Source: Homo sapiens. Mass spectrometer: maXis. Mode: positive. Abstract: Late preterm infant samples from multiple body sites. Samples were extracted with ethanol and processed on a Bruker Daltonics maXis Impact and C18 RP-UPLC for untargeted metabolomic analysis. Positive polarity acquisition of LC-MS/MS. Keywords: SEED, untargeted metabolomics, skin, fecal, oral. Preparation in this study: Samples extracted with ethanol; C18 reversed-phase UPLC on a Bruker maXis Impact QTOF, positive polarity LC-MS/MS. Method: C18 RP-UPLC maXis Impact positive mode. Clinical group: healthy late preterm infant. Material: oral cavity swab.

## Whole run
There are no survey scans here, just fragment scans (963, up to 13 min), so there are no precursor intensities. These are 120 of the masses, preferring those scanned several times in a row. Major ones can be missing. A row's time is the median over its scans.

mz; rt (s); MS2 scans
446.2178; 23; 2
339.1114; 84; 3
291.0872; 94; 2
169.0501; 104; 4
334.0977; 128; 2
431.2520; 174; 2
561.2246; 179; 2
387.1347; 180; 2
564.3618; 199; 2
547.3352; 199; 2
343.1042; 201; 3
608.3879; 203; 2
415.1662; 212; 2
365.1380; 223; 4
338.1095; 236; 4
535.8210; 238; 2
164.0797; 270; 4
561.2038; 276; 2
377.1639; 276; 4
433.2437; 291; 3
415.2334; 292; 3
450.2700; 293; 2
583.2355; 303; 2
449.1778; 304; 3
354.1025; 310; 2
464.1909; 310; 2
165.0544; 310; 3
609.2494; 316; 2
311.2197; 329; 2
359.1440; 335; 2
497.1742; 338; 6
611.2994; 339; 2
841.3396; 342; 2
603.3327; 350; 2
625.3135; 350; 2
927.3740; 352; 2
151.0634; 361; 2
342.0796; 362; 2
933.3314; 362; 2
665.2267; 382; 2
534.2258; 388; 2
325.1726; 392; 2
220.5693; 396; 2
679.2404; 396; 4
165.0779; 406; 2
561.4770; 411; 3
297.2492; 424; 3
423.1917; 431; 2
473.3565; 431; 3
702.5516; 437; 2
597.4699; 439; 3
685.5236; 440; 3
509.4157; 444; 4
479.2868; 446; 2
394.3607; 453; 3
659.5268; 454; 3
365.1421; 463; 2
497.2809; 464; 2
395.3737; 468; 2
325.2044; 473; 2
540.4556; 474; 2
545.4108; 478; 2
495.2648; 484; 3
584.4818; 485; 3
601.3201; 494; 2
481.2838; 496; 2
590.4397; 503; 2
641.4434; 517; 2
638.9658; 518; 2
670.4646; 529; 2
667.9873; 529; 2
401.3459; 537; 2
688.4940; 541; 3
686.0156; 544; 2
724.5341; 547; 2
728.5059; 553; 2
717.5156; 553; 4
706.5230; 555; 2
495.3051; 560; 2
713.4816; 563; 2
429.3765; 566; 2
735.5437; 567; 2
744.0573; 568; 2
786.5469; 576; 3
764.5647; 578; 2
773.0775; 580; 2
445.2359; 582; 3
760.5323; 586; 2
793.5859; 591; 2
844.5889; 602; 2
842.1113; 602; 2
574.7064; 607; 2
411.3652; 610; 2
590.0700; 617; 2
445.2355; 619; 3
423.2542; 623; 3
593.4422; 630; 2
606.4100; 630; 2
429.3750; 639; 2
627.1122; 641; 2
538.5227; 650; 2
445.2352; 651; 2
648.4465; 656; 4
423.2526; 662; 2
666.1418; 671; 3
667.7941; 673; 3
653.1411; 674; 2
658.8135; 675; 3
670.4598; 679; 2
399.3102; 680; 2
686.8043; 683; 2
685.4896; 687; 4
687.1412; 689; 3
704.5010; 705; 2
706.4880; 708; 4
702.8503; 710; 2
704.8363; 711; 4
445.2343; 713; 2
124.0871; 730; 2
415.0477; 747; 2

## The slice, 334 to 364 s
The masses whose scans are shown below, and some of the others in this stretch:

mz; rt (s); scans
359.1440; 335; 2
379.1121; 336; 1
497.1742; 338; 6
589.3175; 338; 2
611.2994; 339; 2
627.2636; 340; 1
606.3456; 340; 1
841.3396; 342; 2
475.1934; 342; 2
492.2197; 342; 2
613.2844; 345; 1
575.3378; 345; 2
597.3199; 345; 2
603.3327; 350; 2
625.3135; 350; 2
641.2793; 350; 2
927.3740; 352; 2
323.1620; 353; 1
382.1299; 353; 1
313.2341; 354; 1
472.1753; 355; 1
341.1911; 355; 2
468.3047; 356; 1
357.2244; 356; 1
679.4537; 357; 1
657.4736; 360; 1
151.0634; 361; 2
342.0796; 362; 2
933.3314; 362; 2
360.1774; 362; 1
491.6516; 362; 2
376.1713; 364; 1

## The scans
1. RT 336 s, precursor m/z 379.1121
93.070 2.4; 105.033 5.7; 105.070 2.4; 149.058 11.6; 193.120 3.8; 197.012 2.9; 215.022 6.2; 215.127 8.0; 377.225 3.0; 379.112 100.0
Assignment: Tentative composition C20H20NaO6+. This scan alone may not settle the call.

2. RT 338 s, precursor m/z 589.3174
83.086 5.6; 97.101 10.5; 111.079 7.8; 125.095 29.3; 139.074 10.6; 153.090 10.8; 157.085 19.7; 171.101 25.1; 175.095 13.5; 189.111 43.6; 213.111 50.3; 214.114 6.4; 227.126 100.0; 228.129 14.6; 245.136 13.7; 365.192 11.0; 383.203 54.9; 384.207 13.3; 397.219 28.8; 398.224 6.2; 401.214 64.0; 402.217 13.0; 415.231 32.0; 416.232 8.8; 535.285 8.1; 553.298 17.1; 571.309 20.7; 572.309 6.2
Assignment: Tentative composition C29H49O12+.
Annotated peaks: 83.086 C6H11+ | 97.101 C7H13+ | 125.095 C8H13O+ | 153.090 C9H13O2+ | 157.085 C8H13O3+ | 171.101 C9H15O3+ | 175.095 C8H15O4+ | 213.111 C11H17O4+ | 227.126 C12H19O4+ | 245.136 C19H17+ | 401.214 C20H33O8+ | 415.231 C21H35O8+ | 553.298 C29H45O10+ (loss of 2 H2O) | 571.309 C29H47O11+ (loss of H2O)

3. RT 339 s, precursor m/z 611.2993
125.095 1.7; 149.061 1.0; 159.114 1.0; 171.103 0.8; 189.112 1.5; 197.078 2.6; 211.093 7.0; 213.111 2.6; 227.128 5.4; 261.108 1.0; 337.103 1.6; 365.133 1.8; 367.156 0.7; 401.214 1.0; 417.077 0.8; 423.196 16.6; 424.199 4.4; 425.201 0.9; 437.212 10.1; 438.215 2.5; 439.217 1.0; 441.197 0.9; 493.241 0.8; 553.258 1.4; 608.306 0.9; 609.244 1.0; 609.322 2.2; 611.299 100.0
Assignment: Tentative composition C29H48NaO12+.
Annotated peaks: 125.095 C6H14NaO+ | 149.061 C9H9O2+ | 171.103 C9H15O3+ | 189.112 C9H17O4+ | 197.078 C8H14NaO4+ | 211.093 C9H16NaO4+ | 367.156 C13H28NaO10+ | 401.214 C18H34NaO8+ | 423.196 C20H32NaO8+ | 437.212 C21H34NaO8+ | 553.258 C26H42NaO11+ (loss of C3H6O) | 611.299 precursor

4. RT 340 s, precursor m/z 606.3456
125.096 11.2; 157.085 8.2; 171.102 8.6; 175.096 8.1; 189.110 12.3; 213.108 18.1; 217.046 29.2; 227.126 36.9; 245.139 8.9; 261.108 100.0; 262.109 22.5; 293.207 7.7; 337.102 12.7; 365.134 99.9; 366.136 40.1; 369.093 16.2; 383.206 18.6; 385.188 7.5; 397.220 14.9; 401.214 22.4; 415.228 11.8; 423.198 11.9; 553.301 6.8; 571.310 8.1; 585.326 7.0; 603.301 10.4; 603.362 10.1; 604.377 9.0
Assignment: Tentative composition C29H52NO12+. This scan alone may not settle the call.
Annotated peaks: 125.096 C8H13O+ | 157.085 C8H13O3+ | 171.102 C9H15O3+ | 175.096 C8H15O4+ | 227.126 C12H19O4+ | 245.139 C12H21O5+ | 262.109 C14H16NO4+ | 383.206 C20H31O7+ | 385.188 C19H29O8+ | 397.220 C21H33O7+ | 401.214 C20H33O8+ | 553.301 C29H45O10+ (loss of 2 H2O + NH3) | 571.310 C29H47O11+ (loss of H2O + NH3)

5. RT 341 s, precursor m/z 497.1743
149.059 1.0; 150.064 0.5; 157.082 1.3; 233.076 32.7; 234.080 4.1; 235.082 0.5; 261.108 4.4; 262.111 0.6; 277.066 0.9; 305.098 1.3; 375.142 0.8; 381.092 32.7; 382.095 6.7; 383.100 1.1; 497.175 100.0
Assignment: Tentative composition C25H30NaO9+. This scan alone may not settle the call.

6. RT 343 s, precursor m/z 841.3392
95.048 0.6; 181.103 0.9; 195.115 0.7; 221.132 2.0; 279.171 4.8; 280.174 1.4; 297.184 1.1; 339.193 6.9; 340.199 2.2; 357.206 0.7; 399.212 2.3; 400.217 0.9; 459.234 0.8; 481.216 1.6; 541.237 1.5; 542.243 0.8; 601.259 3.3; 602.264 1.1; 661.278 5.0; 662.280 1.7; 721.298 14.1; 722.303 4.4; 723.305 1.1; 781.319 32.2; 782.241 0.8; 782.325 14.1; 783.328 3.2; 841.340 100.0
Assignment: Neutral losses: C2H4O2 to 781.319, C6H12O6 to 661.278. No formula scored well. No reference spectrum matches.

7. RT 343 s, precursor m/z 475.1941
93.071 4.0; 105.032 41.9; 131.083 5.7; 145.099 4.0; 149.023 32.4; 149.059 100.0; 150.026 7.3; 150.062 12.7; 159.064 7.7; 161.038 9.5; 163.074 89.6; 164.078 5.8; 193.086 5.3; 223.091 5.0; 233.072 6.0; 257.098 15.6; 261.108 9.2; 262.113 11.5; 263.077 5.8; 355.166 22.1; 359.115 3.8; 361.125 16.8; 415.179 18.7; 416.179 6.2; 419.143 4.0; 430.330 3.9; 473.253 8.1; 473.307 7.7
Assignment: Ion C25H31O9+, likely [M+H]+ of C25H30O9; structure open. This ion alone may not settle the call.
Annotated peaks: 105.032 C7H5O+ | 149.023 C8H5O3+ | 149.059 C9H9O2+ | 159.064 C7H11O4+ | 193.086 C11H13O3+ | 257.098 C19H13O+ | 263.077 C10H15O8+ | 361.125 C19H21O7+ | 415.179 C23H27O7+ (loss of C2H4O2)

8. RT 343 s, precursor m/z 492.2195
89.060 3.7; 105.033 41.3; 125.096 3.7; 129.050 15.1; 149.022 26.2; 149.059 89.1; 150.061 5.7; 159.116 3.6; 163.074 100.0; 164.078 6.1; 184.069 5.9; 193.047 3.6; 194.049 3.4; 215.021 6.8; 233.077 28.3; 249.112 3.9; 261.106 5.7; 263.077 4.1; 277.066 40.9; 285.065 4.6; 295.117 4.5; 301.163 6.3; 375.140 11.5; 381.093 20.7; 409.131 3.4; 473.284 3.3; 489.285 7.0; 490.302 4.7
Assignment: Comes out with scan 7, and together they fit one molecule, C25H30O9, as [M+H]+ there and [M+NH4]+ here. So this ion is probably C25H34NO9+.

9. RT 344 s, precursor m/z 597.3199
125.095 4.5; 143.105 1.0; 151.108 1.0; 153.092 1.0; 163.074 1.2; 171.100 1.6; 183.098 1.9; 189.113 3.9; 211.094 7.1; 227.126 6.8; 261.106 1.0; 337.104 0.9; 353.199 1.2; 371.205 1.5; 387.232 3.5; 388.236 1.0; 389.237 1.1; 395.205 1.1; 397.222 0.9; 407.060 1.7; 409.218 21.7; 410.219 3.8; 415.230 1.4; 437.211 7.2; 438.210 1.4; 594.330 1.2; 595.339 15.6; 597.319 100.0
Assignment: Tentative composition C29H50NaO11+.
Annotated peaks: 151.108 C8H16NaO+ | 153.092 C9H13O2+ | 163.074 C8H12NaO2+ | 183.098 C8H16NaO3+ | 189.113 C9H17O4+ | 211.094 C9H16NaO4+ | 409.218 C20H34NaO7+

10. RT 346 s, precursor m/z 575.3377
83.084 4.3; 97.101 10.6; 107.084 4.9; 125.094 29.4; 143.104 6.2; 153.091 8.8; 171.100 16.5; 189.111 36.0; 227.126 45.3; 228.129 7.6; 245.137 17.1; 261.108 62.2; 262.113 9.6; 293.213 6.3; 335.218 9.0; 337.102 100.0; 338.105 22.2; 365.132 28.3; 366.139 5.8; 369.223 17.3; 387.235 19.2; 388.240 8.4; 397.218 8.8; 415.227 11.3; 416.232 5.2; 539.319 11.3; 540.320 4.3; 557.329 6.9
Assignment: Tentative composition C29H51O11+. Some main peaks are unassigned, so the spectrum may be mixed.

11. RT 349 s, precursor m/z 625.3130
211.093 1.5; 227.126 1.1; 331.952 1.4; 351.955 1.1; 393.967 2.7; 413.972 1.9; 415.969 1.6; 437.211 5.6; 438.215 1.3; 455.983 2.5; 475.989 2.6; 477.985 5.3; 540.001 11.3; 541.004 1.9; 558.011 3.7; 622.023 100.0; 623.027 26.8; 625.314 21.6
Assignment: Tentative composition C30H50NaO12+. This scan alone may not settle the call. Some main peaks are unassigned, so the spectrum may be mixed.

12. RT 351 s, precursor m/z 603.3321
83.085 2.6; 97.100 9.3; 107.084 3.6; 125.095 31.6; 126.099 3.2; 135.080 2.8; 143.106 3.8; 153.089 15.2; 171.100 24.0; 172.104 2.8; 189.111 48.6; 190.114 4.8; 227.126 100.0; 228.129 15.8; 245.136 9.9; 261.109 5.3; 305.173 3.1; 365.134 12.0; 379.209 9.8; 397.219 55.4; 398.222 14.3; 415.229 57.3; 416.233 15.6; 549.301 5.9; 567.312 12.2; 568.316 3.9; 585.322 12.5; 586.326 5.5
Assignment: Composition C30H51O12+; not identified further. This ion alone may not settle the call.

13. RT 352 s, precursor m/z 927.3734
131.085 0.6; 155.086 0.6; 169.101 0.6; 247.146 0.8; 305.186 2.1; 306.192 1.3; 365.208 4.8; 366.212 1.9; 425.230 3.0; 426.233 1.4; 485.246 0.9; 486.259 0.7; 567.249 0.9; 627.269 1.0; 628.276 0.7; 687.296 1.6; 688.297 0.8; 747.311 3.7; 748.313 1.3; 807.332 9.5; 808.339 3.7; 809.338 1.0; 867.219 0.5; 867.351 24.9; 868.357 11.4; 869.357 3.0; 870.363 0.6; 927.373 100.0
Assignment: Neutral losses: C2H4O2 to 867.351, C6H12O6 to 747.311. No formula scored well. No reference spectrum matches.

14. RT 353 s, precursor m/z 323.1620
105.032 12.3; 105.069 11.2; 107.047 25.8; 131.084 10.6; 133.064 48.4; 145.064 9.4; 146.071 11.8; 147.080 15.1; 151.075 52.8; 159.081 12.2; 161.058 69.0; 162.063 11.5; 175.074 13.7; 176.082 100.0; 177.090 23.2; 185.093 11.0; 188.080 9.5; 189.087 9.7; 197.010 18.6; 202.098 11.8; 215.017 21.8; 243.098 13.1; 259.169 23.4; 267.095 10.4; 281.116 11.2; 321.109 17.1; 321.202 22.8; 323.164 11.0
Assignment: Tentative composition C21H23O3+. This scan alone may not settle the call.

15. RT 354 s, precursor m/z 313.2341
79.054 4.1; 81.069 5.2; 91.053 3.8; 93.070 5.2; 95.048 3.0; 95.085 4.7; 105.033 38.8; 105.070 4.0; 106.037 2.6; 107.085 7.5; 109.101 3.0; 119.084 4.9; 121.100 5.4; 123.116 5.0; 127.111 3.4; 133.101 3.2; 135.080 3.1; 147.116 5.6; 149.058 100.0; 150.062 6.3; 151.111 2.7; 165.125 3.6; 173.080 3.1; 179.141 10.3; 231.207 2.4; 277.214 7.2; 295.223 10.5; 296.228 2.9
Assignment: Composition C18H33O4+; not identified further. This scan alone may not settle the call.

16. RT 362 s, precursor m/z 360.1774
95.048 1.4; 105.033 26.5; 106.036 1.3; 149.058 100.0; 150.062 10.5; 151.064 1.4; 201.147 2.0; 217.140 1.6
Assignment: Tentative composition C20H26NO5+. This scan alone may not settle the call.
Annotated peaks: 105.033 C7H5O+ | 149.058 C9H9O2+

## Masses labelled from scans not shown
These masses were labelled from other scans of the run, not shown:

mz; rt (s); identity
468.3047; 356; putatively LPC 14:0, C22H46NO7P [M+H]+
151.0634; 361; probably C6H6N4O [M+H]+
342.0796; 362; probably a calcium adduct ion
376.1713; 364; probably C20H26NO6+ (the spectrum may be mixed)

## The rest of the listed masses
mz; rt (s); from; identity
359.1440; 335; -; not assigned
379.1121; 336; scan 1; tentatively C20H20NaO6+
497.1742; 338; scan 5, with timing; probably [M+Na]+ of the molecule that gives 475.1934 (C25H30O9)
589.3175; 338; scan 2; tentatively C29H49O12+
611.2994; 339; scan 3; tentatively C29H48NaO12+
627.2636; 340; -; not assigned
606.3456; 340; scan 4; tentatively C29H52NO12+
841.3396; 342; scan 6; not assigned
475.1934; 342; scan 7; probably C25H30O9 [M+H]+
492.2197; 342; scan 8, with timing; probably [M+NH4]+ of the molecule that gives 475.1934 (C25H30O9)
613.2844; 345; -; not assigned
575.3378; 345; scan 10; tentatively C29H51O11+ (the spectrum may be mixed)
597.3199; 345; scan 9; tentatively C29H50NaO11+
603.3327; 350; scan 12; probably C30H51O12+
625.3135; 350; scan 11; tentatively C30H50NaO12+ (the spectrum may be mixed)
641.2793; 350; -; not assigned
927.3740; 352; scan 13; not assigned
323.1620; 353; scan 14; tentatively C21H23O3+
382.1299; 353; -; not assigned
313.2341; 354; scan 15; probably C18H33O4+
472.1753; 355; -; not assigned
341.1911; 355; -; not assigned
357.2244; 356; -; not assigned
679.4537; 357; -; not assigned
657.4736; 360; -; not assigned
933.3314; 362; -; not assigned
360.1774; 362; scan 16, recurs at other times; tentatively C20H26NO5+ (perhaps background, or a peak's tail)
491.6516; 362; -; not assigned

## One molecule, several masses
- At 342 s, 3 masses probably come from one molecule, C25H30O9: 475.1934 [M+H]+, 497.1742 [M+Na]+ and 492.2197 [M+NH4]+.